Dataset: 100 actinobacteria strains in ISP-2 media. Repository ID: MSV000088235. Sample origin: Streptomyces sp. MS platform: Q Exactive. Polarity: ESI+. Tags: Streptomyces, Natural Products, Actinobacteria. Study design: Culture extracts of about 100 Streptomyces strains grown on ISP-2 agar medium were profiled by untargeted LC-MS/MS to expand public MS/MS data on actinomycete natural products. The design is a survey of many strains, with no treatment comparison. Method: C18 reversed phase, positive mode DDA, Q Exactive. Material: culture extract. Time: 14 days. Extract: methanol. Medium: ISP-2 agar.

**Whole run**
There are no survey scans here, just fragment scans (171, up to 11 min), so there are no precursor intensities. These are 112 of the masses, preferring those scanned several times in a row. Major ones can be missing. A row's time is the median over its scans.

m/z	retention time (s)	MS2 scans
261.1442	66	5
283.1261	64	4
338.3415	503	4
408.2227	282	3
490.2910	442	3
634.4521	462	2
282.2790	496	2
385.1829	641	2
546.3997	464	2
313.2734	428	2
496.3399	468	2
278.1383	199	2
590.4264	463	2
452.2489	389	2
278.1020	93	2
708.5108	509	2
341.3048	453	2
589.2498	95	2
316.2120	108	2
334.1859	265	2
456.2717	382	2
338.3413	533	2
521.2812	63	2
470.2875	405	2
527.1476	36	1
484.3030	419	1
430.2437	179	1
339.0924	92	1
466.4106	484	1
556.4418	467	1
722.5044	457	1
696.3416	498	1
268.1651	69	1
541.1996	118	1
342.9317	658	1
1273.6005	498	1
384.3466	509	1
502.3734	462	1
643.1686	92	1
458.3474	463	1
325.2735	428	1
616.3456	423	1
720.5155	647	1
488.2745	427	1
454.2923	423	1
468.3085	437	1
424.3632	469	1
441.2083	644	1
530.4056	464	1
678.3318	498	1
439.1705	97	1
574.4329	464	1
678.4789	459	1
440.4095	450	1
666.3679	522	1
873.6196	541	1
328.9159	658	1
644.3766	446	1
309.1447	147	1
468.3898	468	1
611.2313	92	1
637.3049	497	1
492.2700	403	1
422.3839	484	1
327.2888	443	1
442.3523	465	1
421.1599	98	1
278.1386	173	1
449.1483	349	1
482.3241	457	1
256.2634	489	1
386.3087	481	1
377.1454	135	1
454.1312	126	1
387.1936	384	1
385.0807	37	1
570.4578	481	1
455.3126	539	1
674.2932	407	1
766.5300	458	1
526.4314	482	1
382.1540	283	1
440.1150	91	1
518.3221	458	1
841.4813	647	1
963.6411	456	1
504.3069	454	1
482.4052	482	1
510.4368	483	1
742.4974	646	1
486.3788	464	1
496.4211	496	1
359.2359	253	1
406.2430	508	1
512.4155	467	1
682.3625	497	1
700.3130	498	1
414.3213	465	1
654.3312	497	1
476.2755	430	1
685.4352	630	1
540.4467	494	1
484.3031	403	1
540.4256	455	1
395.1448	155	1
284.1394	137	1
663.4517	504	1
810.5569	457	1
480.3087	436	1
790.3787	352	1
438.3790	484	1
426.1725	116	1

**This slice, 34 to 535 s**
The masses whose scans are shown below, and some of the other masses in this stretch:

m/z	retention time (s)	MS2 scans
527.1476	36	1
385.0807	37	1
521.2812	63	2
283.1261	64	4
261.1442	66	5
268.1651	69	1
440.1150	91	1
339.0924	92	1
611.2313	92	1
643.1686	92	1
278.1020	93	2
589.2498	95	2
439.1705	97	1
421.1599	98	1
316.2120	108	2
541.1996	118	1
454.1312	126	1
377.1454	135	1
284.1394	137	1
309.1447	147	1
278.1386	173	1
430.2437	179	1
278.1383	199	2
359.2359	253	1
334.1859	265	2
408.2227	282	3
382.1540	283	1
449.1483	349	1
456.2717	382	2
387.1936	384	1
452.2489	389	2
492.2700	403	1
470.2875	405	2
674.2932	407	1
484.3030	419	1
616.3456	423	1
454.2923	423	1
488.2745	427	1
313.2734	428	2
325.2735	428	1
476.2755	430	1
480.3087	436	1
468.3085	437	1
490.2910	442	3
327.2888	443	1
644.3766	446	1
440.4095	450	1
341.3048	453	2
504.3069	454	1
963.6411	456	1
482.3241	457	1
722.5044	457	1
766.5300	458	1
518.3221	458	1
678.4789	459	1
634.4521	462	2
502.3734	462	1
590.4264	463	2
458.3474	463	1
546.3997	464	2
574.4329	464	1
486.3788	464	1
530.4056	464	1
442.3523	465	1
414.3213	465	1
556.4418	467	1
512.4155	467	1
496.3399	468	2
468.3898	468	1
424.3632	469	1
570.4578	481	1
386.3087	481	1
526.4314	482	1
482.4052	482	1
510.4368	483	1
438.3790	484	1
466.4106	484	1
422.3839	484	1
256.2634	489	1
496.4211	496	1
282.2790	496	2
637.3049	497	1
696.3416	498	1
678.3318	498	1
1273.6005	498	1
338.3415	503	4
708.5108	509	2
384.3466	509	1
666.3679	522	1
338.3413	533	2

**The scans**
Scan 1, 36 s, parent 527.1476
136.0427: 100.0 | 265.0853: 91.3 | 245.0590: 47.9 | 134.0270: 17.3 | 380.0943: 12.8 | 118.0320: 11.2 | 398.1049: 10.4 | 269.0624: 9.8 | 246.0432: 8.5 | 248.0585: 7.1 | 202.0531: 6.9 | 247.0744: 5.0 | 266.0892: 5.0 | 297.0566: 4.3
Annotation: Precursor loses C5H7NO3 to 398.1049. Tentative formulas, best first: C26H27N2O8S+, score 0.27. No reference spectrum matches.

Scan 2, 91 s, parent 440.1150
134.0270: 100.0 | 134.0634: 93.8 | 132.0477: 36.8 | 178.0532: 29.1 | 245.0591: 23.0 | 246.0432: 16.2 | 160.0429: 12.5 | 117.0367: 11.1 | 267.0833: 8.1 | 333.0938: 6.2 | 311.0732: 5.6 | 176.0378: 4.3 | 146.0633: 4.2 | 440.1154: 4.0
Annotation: Tentative formulas, best first: C23H22NO6S+, score 0.33. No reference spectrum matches.

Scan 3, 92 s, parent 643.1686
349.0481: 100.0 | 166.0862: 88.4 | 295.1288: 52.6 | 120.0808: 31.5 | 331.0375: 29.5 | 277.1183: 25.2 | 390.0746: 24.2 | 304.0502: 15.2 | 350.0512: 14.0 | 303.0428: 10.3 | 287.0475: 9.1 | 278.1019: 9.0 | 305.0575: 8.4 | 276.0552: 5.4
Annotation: Small ions: 120.0808 C8H10N+. Commonly read as 120.0808 (phenylalanine immonium), though other structures fit. No confident formula. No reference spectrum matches.

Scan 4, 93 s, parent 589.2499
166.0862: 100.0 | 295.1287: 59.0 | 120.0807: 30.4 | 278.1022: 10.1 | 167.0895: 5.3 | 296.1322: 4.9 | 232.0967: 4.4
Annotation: Composition C28H37N4O10+; not identified further. Confidence 1.00.
Peaks:
- m/z 295.1287 C14H19N2O5+
- m/z 278.1022 C14H16NO5+
- m/z 232.0967 C13H14NO3+
- m/z 166.0862 C9H12NO2+
- m/z 120.0807 C8H10N+

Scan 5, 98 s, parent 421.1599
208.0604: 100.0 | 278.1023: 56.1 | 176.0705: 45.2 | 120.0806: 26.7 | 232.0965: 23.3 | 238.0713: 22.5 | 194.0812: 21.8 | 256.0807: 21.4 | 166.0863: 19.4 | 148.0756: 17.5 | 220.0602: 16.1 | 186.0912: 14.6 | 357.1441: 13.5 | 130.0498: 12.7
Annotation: Best ion formula, uncertain: C20H25N2O8+. Confidence 0.70.
Peaks:
- m/z 357.1441 C19H21N2O5+ (CH2O2 + H2O lost)
- m/z 278.1023 C14H16NO5+
- m/z 256.0807 C11H14NO6+
- m/z 238.0713 C11H12NO5+
- m/z 232.0965 C13H14NO3+
- m/z 220.0602 C11H10NO4+
- m/z 208.0604 C10H10NO4+
- m/z 194.0812 C10H12NO3+
- m/z 186.0912 C12H12NO+
- m/z 176.0705 C10H10NO2+
- m/z 166.0863 C9H12NO2+
- m/z 148.0756 C9H10NO+
- m/z 130.0498 C5H8NO3+
- m/z 120.0806 C8H10N+

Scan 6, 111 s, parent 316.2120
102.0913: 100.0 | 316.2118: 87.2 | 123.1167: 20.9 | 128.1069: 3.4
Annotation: Ion C16H30NO5+, likely [M+H]+ of C16H29NO5; structure open. Confidence 0.91.
Chance of each structure for C16H29NO5 [M+H]+:
- COC(=O)CCC(=O)OCCN1C(C)(C)CC(O)CC1(C)C 0.11
- CC1(C)CC(OC(=O)CCCC(=O)O)CC(C)(C)N1CCO (in silico) 0.03
- COC(=O)CCC(=O)OC1CC(C)(C)N(CCO)C(C)(C)C1 (in silico) 0.03
- not listed 0.83
Peaks:
- m/z 316.2118 C16H30NO5+ (precursor)
- m/z 123.1167 C9H15+
- m/z 102.0913 C5H12NO+

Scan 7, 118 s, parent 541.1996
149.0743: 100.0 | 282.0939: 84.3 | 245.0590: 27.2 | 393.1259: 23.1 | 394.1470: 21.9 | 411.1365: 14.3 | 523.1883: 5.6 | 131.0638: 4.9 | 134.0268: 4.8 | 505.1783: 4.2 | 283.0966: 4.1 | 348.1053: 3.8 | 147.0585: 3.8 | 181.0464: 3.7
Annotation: Tentative formulas, best first: C28H33N2O7S+, score 0.29. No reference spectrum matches.

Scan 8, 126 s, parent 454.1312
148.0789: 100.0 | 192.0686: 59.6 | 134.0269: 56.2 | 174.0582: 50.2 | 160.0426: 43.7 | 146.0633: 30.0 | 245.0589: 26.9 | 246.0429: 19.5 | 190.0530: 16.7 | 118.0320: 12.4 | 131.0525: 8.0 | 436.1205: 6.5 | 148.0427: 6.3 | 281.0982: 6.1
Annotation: Tentative formulas, best first: C24H24NO6S+, score 0.62. Top candidate: [M+H]+ of C24H23NO6S. Under C24H24NO6S+: assigned product ions: 436.1205 C24H22NO5S+, 281.0982 C18H17OS+, 246.0429 C9H12NO5S+, 245.0589 C17H9O2+, 192.0686 C7H14NO3S+, 190.0530 C7H12NO3S+, 174.0582 C7H12NO2S+, 160.0426 C6H10NO2S+, 148.0789 C6H14NOS+, 148.0427 C5H10NO2S+, 146.0633 C6H12NOS+, 134.0269 C4H8NO2S+, 131.0525 C6H11OS+, 118.0320 C4H8NOS+. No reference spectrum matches.

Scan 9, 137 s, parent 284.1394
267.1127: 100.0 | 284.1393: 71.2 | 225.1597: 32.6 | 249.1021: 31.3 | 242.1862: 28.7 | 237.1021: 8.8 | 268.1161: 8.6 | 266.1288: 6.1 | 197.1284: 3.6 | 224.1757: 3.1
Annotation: Composition C16H18N3O2+; not identified further. Confidence 0.97.
Peaks:
- m/z 284.1393 C16H18N3O2+ (precursor)
- m/z 267.1127 C16H15N2O2+ (NH3 lost)
- m/z 266.1288 C16H16N3O+ (H2O lost)
- m/z 249.1021 C16H13N2O+ (H2O + NH3 lost)
- m/z 237.1021 C15H13N2O+ (CH5NO lost)

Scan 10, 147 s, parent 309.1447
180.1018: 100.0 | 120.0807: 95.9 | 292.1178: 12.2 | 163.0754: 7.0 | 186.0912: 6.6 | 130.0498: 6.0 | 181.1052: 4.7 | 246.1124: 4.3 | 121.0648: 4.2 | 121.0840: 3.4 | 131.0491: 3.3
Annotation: Ion C15H21N2O5+, likely [M+H]+ of C15H20N2O5; structure open. Confidence 0.99.
Chance of each structure for C15H20N2O5 [M+H]+:
- COC(=O)C(Cc1ccccc1)NC(=O)CCC(N)C(=O)O (in silico) 0.23
- not listed 0.77
Peaks:
- m/z 292.1178 C15H18NO5+ (NH3 lost)
- m/z 246.1124 C14H16NO3+ (CH5NO2 lost)
- m/z 186.0912 C12H12NO+
- m/z 180.1018 C10H14NO2+
- m/z 163.0754 C10H11O2+
- m/z 130.0498 C5H8NO3+
- m/z 121.0648 C8H9O+
- m/z 120.0807 C8H10N+

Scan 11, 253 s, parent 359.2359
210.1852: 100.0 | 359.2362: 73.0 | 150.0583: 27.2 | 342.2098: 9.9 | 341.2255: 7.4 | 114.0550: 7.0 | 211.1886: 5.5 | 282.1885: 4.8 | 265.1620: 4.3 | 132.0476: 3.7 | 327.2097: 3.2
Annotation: Best ion formula, uncertain: C18H35N2O3S+. Confidence 0.87.
Peaks:
- m/z 359.2362 C18H35N2O3S+ (precursor)
- m/z 342.2098 C18H32NO3S+ (NH3 lost)
- m/z 341.2255 C18H33N2O2S+ (H2O lost)
- m/z 282.1885 C16H28NOS+ (C2H7NO2 lost)
- m/z 265.1620 C16H25OS+
- m/z 210.1852 C13H24NO+
- m/z 150.0583 C5H12NO2S+
- m/z 114.0550 C5H8NO2+

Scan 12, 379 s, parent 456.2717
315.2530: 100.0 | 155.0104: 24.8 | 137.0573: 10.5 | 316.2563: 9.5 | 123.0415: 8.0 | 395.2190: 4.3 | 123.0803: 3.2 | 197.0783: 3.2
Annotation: Composition C20H43NO8P+; not identified further. Confidence 1.00.
Peaks:
- m/z 395.2190 C18H36O7P+ (C2H7NO lost)
- m/z 315.2530 C18H35O4+
- m/z 155.0104 C3H8O5P+

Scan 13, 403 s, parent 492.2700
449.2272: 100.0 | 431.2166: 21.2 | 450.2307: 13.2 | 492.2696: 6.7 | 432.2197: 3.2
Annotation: A weak lead: LPE 16:0;O, C21H44NO8P, [M+Na]+. Confidence 0.50.
Peaks:
- m/z 492.2696 C21H44NNaO8P+ (precursor)
- m/z 449.2272 C19H39NaO8P+ (C2H5N lost)
- m/z 431.2166 C19H37NaO7P+ (C2H7NO lost)

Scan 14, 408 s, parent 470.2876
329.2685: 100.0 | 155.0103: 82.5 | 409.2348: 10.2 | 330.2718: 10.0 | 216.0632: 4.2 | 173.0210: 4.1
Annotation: Comes out with scan 13, and together they fit one molecule, C21H44NO8P, as [M+Na]+ there and [M+H]+ here. The ion is then C21H45NO8P+.
Peaks:
- m/z 409.2348 C19H38O7P+ (C2H7NO lost)
- m/z 329.2685 C19H37O4+
- m/z 216.0632 C5H15NO6P+
- m/z 173.0210 C3H10O6P+
- m/z 155.0103 C3H8O5P+

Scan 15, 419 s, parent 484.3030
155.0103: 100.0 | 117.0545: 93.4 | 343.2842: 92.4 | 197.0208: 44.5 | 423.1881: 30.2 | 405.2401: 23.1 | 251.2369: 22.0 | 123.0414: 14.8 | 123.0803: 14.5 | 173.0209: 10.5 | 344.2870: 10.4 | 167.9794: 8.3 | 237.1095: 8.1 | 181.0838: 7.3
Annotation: Composition C22H47NO8P+; not identified further. Confidence 0.99.
Peaks:
- m/z 405.2401 C20H38O6P+
- m/z 343.2842 C20H39O4+
- m/z 251.2369 C17H31O+
- m/z 197.0208 C5H10O6P+
- m/z 173.0209 C3H10O6P+
- m/z 155.0103 C3H8O5P+
- m/z 123.0803 C8H11O+
- m/z 117.0545 C5H9O3+

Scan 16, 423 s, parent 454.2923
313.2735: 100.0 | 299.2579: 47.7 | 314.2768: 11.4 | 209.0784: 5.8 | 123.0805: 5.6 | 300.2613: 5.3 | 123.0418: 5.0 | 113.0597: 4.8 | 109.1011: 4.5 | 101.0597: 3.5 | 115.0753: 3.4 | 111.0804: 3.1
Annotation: Level 3: LPE 16:0 | C21H44NO7P | [M+H]+.
Peaks:
- m/z 313.2735 C19H37O3+
- m/z 299.2579 C18H35O3+
- m/z 123.0805 C8H11O+
- m/z 113.0597 C6H9O2+
- m/z 109.1011 C8H13+

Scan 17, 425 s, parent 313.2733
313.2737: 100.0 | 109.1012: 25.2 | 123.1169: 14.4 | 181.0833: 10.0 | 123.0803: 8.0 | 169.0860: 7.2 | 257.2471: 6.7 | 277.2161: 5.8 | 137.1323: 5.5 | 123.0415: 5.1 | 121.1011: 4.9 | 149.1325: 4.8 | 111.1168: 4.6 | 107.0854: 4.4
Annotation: Composition C19H37O3+; not identified further. Confidence 0.92.
Peaks:
- m/z 313.2737 C19H37O3+ (precursor)
- m/z 257.2471 C16H33O2+ (C3H4O lost)
- m/z 149.1325 C11H17+
- m/z 137.1323 C10H17+
- m/z 123.1169 C9H15+
- m/z 123.0803 C8H11O+
- m/z 121.1011 C9H13+
- m/z 111.1168 C8H15+
- m/z 109.1012 C8H13+
- m/z 107.0854 C8H11+

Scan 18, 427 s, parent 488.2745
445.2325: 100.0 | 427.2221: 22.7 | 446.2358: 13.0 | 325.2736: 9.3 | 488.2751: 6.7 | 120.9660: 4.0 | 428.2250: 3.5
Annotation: Ion C22H44NNaO7P+, likely [M+Na]+ of C22H44NO7P; structure open. Confidence 0.98.
Peaks:
- m/z 488.2751 C22H44NNaO7P+ (precursor)
- m/z 445.2325 C20H39NaO7P+ (C2H5N lost)
- m/z 427.2221 C20H37NaO6P+ (C2H7NO lost)
- m/z 325.2736 C20H37O3+

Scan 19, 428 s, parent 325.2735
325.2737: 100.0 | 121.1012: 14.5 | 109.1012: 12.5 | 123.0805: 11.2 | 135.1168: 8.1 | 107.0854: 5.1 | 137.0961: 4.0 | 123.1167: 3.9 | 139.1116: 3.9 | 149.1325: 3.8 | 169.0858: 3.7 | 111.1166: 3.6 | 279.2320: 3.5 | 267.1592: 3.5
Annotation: Composition C20H37O3+; not identified further. Confidence 0.98.
Peaks:
- m/z 325.2737 C20H37O3+ (precursor)
- m/z 279.2320 C18H31O2+ (C2H6O lost)
- m/z 169.0858 C9H13O3+
- m/z 149.1325 C11H17+
- m/z 139.1116 C9H15O+
- m/z 137.0961 C9H13O+
- m/z 135.1168 C10H15+
- m/z 123.1167 C9H15+
- m/z 123.0805 C8H11O+
- m/z 121.1012 C9H13+
- m/z 111.1166 C8H15+
- m/z 109.1012 C8H13+
- m/z 107.0854 C8H11+

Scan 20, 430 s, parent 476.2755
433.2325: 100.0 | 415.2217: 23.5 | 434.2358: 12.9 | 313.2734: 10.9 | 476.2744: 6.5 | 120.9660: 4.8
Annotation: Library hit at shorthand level: LPE 16:0 | C21H44NO7P | [M+Na]+.
Peaks:
- m/z 476.2744 C21H44NNaO7P+ (precursor)
- m/z 433.2325 C19H39NaO7P+ (C2H5N lost)
- m/z 415.2217 C19H37NaO6P+ (C2H7NO lost)
- m/z 313.2734 C19H37O3+

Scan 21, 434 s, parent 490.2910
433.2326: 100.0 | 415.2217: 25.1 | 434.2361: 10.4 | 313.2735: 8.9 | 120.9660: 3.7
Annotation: Ion C22H46NNaO7P+, likely [M+Na]+ of C22H46NO7P; structure open. Confidence 0.98.
Chance of each structure for C22H46NO7P [M+Na]+:
- CCCCCCCCCCCCCCCC(=O)OCC(O)COP(=O)(O)OCCNC (in silico) 0.18
- not listed 0.82
Peaks:
- m/z 433.2326 C19H39NaO7P+ (C3H7N lost)
- m/z 415.2217 C19H37NaO6P+ (C3H9NO lost)
- m/z 313.2735 C19H37O3+

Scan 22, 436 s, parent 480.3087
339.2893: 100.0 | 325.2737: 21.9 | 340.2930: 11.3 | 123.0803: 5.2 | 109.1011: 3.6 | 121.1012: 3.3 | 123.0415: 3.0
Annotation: LPE 18:1, C23H46NO7P, [M+H]+; lysophosphatidylethanolamine by its class-specific fragments. Double-bond position and branching are not determined.
Peaks:
- m/z 339.2893 C21H39O3+
- m/z 325.2737 C20H37O3+
- m/z 123.0803 C8H11O+

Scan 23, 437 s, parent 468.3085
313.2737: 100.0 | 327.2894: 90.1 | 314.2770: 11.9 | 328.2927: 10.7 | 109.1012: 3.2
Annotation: LPE 17:0, C22H46NO7P, [M+H]+; lysophosphatidylethanolamine by its class-specific fragments. Branching and the place of the chain on the backbone are not determined.
Peaks:
- m/z 327.2894 C20H39O3+
- m/z 313.2737 C19H37O3+

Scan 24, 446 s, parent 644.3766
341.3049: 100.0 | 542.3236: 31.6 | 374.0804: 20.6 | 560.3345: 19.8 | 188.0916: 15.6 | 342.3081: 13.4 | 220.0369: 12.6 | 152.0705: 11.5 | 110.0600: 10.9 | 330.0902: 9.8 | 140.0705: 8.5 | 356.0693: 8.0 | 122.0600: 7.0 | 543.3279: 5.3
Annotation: Ion C29H59NO12P+, likely [M+H]+ of C29H58NO12P; structure open. Confidence 0.91.
Chance of each structure for C29H58NO12P [M+H]+:
- CCCCCCCCCCCCCCCCCC(=O)OCC(O)COP(=O)(O)OCCNCC1(O)OCC(O)C(O)C1O 0.32
- CCCCCCCCCCCCCCCCCC(=O)OC(CO)COP(=O)(O)OCCNCC1(O)OCC(O)C(O)C1O 0.17
- not listed 0.51
Peaks:
- m/z 560.3345 C28H51NO8P+
- m/z 542.3236 C28H49NO7P+
- m/z 341.3049 C21H41O3+
- m/z 220.0369 C7H11NO5P+
- m/z 188.0916 C8H14NO4+
- m/z 152.0705 C8H10NO2+
- m/z 140.0705 C7H10NO2+
- m/z 122.0600 C7H8NO+
- m/z 110.0600 C6H8NO+

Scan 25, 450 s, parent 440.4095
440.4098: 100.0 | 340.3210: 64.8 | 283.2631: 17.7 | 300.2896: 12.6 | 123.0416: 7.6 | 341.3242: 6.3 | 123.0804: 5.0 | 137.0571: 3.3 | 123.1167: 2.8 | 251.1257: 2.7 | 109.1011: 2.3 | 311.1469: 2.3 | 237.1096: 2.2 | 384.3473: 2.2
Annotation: Ion C27H54NO3+, likely [M+H]+ of C27H53NO3; structure open. Confidence 0.92.
Chance of each structure for C27H53NO3 [M+H]+:
- CCCCCCCCCCCCCCCC(=O)OCCN1C(C)(C)CC(O)CC1(C)C (in silico) 0.21
- not listed 0.79
Peaks:
- m/z 440.4098 C27H54NO3+ (precursor)
- m/z 340.3210 C21H42NO2+
- m/z 300.2896 C18H38NO2+
- m/z 283.2631 C18H35O2+
- m/z 123.1167 C9H15+
- m/z 123.0804 C8H11O+

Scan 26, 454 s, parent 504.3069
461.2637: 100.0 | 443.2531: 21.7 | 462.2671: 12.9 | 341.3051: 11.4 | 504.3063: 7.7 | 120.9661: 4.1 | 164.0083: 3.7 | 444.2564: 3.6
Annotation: [M+Na]+ of LPE 18:0, C23H48NO7P; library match, given at the level the spectrum supports. The spectrum gives chain length, not branching or attachment site.
Peaks:
- m/z 504.3063 C23H48NNaO7P+ (precursor)
- m/z 461.2637 C21H43NaO7P+ (C2H5N lost)
- m/z 443.2531 C21H41NaO6P+ (C2H7NO lost)
- m/z 341.3051 C21H41O3+
- m/z 164.0083 C2H8NNaO4P+

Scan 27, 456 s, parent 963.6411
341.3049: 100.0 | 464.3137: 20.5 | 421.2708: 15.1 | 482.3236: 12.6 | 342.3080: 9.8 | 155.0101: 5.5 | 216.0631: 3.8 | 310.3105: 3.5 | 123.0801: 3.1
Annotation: Composition C46H97N2O14P2+; not identified further. A better scan would help confirm this. Confidence 0.93.
Peaks:
- m/z 482.3236 C23H49NO7P+
- m/z 341.3049 C21H41O3+
- m/z 155.0101 C3H8O5P+

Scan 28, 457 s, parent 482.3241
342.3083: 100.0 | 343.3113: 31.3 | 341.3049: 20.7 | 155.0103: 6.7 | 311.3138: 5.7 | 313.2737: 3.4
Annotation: Appears at about the same time as scan 26, and together they fit one molecule, C23H48NO7P, as [M+Na]+ there and [M+H]+ here. The ion is then C23H49NO7P+.

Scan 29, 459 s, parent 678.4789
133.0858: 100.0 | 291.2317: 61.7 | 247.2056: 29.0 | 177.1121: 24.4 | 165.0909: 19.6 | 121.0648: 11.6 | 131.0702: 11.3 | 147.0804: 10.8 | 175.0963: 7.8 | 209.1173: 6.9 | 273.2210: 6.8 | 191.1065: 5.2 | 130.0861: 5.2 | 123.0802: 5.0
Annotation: Composition C35H68NO11+; not identified further. Confidence 0.99.
Peaks:
- m/z 291.2317 C19H31O2+
- m/z 273.2210 C19H29O+
- m/z 247.2056 C17H27O+
- m/z 209.1173 C12H17O3+
- m/z 191.1065 C12H15O2+
- m/z 177.1121 C8H17O4+
- m/z 175.0963 C8H15O4+
- m/z 165.0909 C10H13O2+
- m/z 147.0804 C10H11O+
- m/z 133.0858 C6H13O3+
- m/z 131.0702 C6H11O3+
- m/z 123.0802 C8H11O+
- m/z 121.0648 C8H9O+

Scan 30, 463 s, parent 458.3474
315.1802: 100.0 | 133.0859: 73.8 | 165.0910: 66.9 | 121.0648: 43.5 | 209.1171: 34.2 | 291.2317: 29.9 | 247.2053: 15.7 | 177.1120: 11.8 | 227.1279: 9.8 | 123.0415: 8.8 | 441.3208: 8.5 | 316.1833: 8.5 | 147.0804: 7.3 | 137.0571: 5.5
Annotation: Ion C25H48NO6+, likely [M+NH4]+ of C25H44O6; structure open. Confidence 0.98. Class: Benzene and substituted derivatives.
Chance of each structure for C25H44O6 [M+NH4]+:
- CCCCCCC(C)(C)c1ccc(OCCOCCOCCOCCOCCO)cc1 0.43
- CCCCCCCCCc1ccc(OCCOCCOCCOCCOCCO)cc1 0.11
- CCCCCC(C)(CC)c1ccc(OCCOCCOCCOCCOCCO)cc1 0.04
- CCC(C)CCC(CC)c1ccc(OCCOCCOCCOCCOCCO)cc1 0.04
- not listed 0.38
Peaks:
- m/z 441.3208 C25H45O6+ (NH3 lost)
- m/z 315.1802 C16H27O6+
- m/z 247.2053 C17H27O+
- m/z 227.1279 C12H19O4+
- m/z 209.1171 C12H17O3+
- m/z 165.0910 C10H13O2+
- m/z 147.0804 C10H11O+
- m/z 121.0648 C8H9O+

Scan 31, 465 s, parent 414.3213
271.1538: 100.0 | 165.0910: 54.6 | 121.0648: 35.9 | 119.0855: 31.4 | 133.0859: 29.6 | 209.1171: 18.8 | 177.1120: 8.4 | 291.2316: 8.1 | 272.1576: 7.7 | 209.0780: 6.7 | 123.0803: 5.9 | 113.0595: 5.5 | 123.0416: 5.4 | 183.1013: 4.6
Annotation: Ion C23H44NO5+, likely [M+NH4]+ of C23H40O5; structure open. Confidence 0.94.
Chance of each structure for C23H40O5 [M+NH4]+:
- CCCCCCC(C)(C)c1ccc(OCCOCCOCCOCCO)cc1 0.08
- nonoxynol 4, CCCCCCCCCc1ccc(OCCOCCOCCOCCO)cc1 0.06
- not listed 0.86
Peaks:
- m/z 271.1538 C14H23O5+
- m/z 209.1171 C12H17O3+
- m/z 183.1013 C10H15O3+
- m/z 165.0910 C10H13O2+
- m/z 123.0803 C8H11O+
- m/z 121.0648 C8H9O+
- m/z 119.0855 C9H11+
- m/z 113.0595 C6H9O2+

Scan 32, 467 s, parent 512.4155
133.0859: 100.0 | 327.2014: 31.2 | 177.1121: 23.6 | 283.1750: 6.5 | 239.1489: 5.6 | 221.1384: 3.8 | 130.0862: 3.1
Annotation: Ion C26H58NO8+, likely [M+NH4]+ of C26H54O8; structure open. Confidence 0.96.
Chance of each structure for C26H54O8 [M+NH4]+:
- Dodecylheptaglycol, CCCCCCCCCCCCOCCOCCOCCOCCOCCOCCOCCO 0.38
- CCCCCCCCCCC(C)OCCOCCOCCOCCOCCOCCOCCO (in silico) 0.04
- CCCCCCCC(CCCC)OCCOCCOCCOCCOCCOCCOCCO 0.04
- not listed 0.54
Peaks:
- m/z 327.2014 C14H31O8+
- m/z 283.1750 C12H27O7+
- m/z 239.1489 C10H23O6+
- m/z 177.1121 C8H17O4+
- m/z 133.0859 C6H13O3+

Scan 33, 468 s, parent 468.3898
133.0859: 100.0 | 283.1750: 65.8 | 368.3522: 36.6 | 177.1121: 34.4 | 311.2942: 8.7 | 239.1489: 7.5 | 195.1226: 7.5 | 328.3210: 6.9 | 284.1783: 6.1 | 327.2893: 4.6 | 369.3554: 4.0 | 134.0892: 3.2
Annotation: Composition C24H54NO7+; not identified further. Confidence 0.96.
Peaks:
- m/z 368.3522 C23H46NO2+
- m/z 283.1750 C12H27O7+
- m/z 239.1489 C10H23O6+
- m/z 195.1226 C8H19O5+

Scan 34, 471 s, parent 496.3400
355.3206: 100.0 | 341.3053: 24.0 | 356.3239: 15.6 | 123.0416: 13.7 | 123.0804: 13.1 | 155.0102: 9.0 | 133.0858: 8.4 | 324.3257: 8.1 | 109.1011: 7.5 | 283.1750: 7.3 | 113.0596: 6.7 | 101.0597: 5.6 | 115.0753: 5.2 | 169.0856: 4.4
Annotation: lysophosphatidylethanolamine; LPE 19:0; C24H50NO7P; [M+H]+. Branching and the place of the chain on the backbone are not determined.
Peaks:
- m/z 355.3206 C22H43O3+
- m/z 341.3053 C21H41O3+
- m/z 324.3257 C21H42NO+
- m/z 169.0856 C9H13O3+
- m/z 155.0102 C3H8O5P+
- m/z 123.0804 C8H11O+
- m/z 115.0753 C6H11O2+
- m/z 113.0596 C6H9O2+
- m/z 109.1011 C8H13+
- m/z 101.0597 C5H9O2+

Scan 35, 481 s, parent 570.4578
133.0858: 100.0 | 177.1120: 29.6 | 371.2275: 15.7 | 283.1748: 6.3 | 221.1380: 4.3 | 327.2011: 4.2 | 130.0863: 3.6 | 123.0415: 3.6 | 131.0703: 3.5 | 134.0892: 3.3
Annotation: Ion C29H64NO9+, likely [M+NH4]+ of C29H60O9; structure open. Confidence 0.92.
Chance of each structure for C29H60O9 [M+NH4]+:
- CCCCCCCCCCCC(C)OCCOCCOCCOCCOCCOCCOCCOCCO 0.27
- CCCCCCCCCCCCCOCCOCCOCCOCCOCCOCCOCCOCCO 0.18
- not listed 0.55
Peaks:
- m/z 371.2275 C16H35O9+
- m/z 327.2011 C14H31O8+
- m/z 283.1748 C12H27O7+
- m/z 221.1380 C10H21O5+
- m/z 177.1120 C8H17O4+
- m/z 133.0858 C6H13O3+

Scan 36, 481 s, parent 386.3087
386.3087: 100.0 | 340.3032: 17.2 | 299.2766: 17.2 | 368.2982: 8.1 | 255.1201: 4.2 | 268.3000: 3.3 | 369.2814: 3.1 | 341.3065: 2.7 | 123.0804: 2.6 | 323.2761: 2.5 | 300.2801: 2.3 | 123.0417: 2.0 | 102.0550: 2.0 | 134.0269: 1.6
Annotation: Best ion formula, uncertain: C22H44NO2S+. Confidence 0.69.
Peaks:
- m/z 386.3087 C22H44NO2S+ (precursor)
- m/z 369.2814 C22H41O2S+ (NH3 lost)
- m/z 368.2982 C22H42NOS+ (H2O lost)
- m/z 340.3032 C21H42NS+ (CH2O2 lost)
- m/z 323.2761 C21H39S+ (CH5NO2 lost)
- m/z 299.2766 C19H39S+ (C3H5NO2 lost)
- m/z 268.3000 C18H38N+
- m/z 134.0269 C4H8NO2S+
- m/z 123.0804 C8H11O+
- m/z 102.0550 C4H8NO2+

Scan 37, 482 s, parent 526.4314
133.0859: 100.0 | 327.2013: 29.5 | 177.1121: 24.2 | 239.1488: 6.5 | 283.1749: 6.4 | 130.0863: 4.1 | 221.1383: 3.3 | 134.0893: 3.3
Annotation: Ion C27H60NO8+, likely [M+NH4]+ of C27H56O8; structure open. Confidence 0.98. Class: Organooxygen compounds.
Chance of each structure for C27H56O8 [M+NH4]+:
- CCCCCCCCCCCCCOCCOCCOCCOCCOCCOCCOCCO 0.17
- CCCCCCCCCCCC(C)OCCOCCOCCOCCOCCOCCOCCO (in silico) 0.09
- not listed 0.74
Peaks:
- m/z 327.2013 C14H31O8+
- m/z 283.1749 C12H27O7+
- m/z 239.1488 C10H23O6+

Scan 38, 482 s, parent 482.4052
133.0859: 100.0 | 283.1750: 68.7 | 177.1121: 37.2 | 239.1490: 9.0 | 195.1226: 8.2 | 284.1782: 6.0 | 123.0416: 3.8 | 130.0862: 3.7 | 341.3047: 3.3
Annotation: Ion C25H56NO7+, likely [M+NH4]+ of C25H52O7; structure open. Confidence 0.90.
Chance of each structure for C25H52O7 [M+NH4]+:
- CCCCCCCCCCCCCOCCOCCOCCOCCOCCOCCO 0.24
- CCCCCCCCCCCC(C)OCCOCCOCCOCCOCCOCCO (in silico) 0.08
- not listed 0.68
Peaks:
- m/z 283.1750 C12H27O7+
- m/z 239.1490 C10H23O6+
- m/z 195.1226 C8H19O5+

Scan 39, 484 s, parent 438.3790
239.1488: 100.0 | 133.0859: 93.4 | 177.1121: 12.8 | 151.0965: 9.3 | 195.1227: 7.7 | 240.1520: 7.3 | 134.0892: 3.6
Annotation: Ion C23H52NO6+, likely [M+NH4]+ of C23H48O6; structure open. Confidence 0.92.
Chance of each structure for C23H48O6 [M+NH4]+:
- 2-[2-[2-[2-(2-tridecoxyethoxy)ethoxy]ethoxy]ethoxy]ethanol, CCCCCCCCCCCCCOCCOCCOCCOCCOCCO 0.13
- CCCCCCCCCCCC(C)OCCOCCOCCOCCOCCO (in silico) 0.12
- not listed 0.75
Peaks:
- m/z 239.1488 C10H23O6+
- m/z 195.1227 C8H19O5+
- m/z 151.0965 C6H15O4+

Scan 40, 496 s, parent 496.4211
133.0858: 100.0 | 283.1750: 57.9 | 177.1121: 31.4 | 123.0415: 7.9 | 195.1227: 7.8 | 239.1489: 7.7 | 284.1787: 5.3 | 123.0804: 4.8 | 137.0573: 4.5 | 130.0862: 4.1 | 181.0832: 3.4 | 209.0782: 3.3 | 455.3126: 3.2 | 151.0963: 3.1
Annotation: Ion C26H58NO7+, likely [M+NH4]+ of C26H54O7; structure open. Confidence 0.92. Class: Organooxygen compounds.
Chance of each structure for C26H54O7 [M+NH4]+:
- 3,6,9,12,15,18-Hexaoxadotriacontan-1-ol, CCCCCCCCCCCCCCOCCOCCOCCOCCOCCOCCO 0.43
- CCCCCCCCCCCCC(C)OCCOCCOCCOCCOCCOCCO (in silico) 0.07
- not listed 0.50
Peaks:
- m/z 283.1750 C12H27O7+
- m/z 239.1489 C10H23O6+
- m/z 195.1227 C8H19O5+
- m/z 123.0804 C8H11O+

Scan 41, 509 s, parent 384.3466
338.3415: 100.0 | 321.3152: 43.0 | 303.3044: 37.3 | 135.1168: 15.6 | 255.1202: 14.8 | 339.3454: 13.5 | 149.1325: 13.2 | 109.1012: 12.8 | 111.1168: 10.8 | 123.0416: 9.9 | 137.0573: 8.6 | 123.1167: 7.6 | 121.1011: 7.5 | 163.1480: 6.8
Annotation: Ion C23H46NO3+, likely [M+H]+ of C23H45NO3; structure open. Confidence 0.97.
Chance of each structure for C23H45NO3 [M+H]+:
- 23-amino-23-oxotricosanoic acid, NC(=O)CCCCCCCCCCCCCCCCCCCCCC(=O)O 0.12
- not listed 0.88
Peaks:
- m/z 338.3415 C22H44NO+ (CH2O2 lost)
- m/z 321.3152 C22H41O+ (CH5NO2 lost)
- m/z 303.3044 C22H39+
- m/z 163.1480 C12H19+
- m/z 149.1325 C11H17+
- m/z 135.1168 C10H15+
- m/z 123.1167 C9H15+
- m/z 121.1011 C9H13+
- m/z 111.1168 C8H15+
- m/z 109.1012 C8H13+

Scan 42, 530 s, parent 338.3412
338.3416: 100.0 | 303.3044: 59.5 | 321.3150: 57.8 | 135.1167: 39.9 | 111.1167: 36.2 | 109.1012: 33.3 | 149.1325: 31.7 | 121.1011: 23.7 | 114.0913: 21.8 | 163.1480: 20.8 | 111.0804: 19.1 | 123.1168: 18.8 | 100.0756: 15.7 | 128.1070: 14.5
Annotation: C22H43NO, seen as [M+H]+: FA 22:1 amide. The chain is known only by its carbons and double bonds.
Peaks:
- m/z 338.3416 C22H44NO+ (precursor)
- m/z 321.3150 C22H41O+ (NH3 lost)
- m/z 303.3044 C22H39+ (H2O + NH3 lost)
- m/z 163.1480 C12H19+
- m/z 149.1325 C11H17+
- m/z 135.1167 C10H15+
- m/z 128.1070 C7H14NO+
- m/z 123.1168 C9H15+
- m/z 121.1011 C9H13+
- m/z 114.0913 C6H12NO+
- m/z 111.1167 C8H15+
- m/z 109.1012 C8H13+

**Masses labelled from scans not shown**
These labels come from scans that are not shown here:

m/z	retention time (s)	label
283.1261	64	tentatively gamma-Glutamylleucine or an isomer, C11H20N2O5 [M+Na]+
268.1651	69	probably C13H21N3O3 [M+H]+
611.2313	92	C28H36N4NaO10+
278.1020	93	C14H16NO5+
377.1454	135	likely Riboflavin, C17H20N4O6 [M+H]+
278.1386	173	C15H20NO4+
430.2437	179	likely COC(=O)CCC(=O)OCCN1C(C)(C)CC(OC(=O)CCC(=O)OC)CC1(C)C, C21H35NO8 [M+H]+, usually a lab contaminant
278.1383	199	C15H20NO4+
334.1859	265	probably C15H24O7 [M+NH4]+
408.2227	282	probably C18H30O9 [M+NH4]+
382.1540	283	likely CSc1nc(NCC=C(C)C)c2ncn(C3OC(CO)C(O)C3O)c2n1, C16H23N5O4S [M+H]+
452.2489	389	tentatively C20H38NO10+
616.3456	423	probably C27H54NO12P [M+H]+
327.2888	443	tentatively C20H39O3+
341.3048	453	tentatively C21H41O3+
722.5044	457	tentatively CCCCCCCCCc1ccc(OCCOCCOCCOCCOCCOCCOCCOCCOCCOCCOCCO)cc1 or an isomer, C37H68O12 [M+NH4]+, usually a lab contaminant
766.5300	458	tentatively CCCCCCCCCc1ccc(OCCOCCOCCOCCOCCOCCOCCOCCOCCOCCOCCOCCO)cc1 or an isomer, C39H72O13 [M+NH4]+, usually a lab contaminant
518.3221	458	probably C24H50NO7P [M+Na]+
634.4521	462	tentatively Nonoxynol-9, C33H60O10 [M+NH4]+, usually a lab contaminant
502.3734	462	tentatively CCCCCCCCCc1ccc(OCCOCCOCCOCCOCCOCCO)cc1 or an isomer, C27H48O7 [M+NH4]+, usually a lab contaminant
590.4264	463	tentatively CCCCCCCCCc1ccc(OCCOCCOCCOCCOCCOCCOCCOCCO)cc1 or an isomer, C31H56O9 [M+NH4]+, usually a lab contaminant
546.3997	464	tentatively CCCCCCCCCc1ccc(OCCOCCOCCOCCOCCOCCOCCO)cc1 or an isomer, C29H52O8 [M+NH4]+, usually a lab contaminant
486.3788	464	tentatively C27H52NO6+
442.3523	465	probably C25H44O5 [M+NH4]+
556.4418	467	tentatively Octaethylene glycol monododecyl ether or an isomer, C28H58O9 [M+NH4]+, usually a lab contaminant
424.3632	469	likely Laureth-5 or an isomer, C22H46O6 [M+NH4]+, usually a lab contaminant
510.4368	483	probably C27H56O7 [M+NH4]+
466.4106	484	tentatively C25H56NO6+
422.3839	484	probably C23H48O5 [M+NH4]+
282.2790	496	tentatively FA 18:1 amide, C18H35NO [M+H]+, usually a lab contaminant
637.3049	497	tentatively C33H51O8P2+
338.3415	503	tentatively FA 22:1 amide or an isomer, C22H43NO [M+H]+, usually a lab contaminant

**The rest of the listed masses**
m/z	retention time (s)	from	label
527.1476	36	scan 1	not assigned
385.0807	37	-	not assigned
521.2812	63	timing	probably [2M+H]+ of the molecule that gives 283.1261 (tentatively gamma-Glutamylleucine or an isomer)
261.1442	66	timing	probably [M+H]+ of the molecule that gives 283.1261 (tentatively gamma-Glutamylleucine or an isomer)
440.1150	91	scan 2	not assigned
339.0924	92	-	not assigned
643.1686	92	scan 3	not assigned
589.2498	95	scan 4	C28H37N4O10+
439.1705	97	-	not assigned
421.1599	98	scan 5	tentatively C20H25N2O8+
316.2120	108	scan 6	probably C16H29NO5 [M+H]+
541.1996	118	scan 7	not assigned
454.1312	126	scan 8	not assigned
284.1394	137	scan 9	C16H18N3O2+
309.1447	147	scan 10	probably C15H20N2O5 [M+H]+
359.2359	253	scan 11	tentatively C18H35N2O3S+
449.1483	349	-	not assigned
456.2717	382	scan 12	C20H43NO8P+
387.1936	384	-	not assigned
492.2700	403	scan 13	tentatively LPE 16:0;O, C21H44NO8P [M+Na]+
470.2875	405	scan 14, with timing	probably [M+H]+ of the molecule that gives 492.2700 (tentatively LPE 16:0;O)
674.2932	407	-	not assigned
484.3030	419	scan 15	C22H47NO8P+
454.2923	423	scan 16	LPE 16:0, C21H44NO7P [M+H]+
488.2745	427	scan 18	probably C22H44NO7P [M+Na]+
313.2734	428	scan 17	C19H37O3+
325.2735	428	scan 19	C20H37O3+
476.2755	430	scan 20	putatively LPE 16:0, C21H44NO7P [M+Na]+
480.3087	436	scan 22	LPE 18:1, C23H46NO7P [M+H]+
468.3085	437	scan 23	LPE 17:0, C22H46NO7P [M+H]+
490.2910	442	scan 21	probably C22H46NO7P [M+Na]+
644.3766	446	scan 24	probably C29H58NO12P [M+H]+
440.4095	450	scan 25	probably C27H53NO3 [M+H]+
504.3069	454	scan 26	putatively LPE 18:0, C23H48NO7P [M+Na]+
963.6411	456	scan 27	probably C46H97N2O14P2+
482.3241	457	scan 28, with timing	probably [M+H]+ of the molecule that gives 504.3069 (putatively LPE 18:0)
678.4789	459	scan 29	C35H68NO11+, in a PEG-type series, so probably a contaminant
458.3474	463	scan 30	probably C25H44O6 [M+NH4]+, in a PEG-type series, so probably a contaminant
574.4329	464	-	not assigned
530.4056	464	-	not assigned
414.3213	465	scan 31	probably C23H40O5 [M+NH4]+, in a PEG-type series, so probably a contaminant
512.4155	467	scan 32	probably C26H54O8 [M+NH4]+
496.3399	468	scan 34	LPE 19:0, C24H50NO7P [M+H]+
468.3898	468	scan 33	C24H54NO7+
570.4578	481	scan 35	probably C29H60O9 [M+NH4]+
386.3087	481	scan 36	tentatively C22H44NO2S+
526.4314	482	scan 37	probably C27H56O8 [M+NH4]+
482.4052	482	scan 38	probably C25H52O7 [M+NH4]+
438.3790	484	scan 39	probably C23H48O6 [M+NH4]+
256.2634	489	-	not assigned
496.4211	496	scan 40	probably C26H54O7 [M+NH4]+
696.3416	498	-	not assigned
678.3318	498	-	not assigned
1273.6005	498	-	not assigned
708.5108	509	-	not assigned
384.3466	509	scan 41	probably C23H45NO3 [M+H]+
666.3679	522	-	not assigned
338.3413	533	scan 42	putatively FA 22:1 amide, C22H43NO [M+H]+, usually a lab contaminant

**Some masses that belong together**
- At 64 s, 3 masses probably come from one molecule, tentatively gamma-Glutamylleucine or an isomer (C11H20N2O5): 283.1261 [M+Na]+, 261.1442 [M+H]+ and 521.2812 [2M+H]+.
- At 403 s, 2 masses probably come from one molecule, tentatively LPE 16:0;O (C21H44NO8P): 492.2700 [M+Na]+ and 470.2875 [M+H]+.
- At 454 s, 2 masses probably come from one molecule, putatively LPE 18:0 (C23H48NO7P): 504.3069 [M+Na]+ and 482.3241 [M+H]+.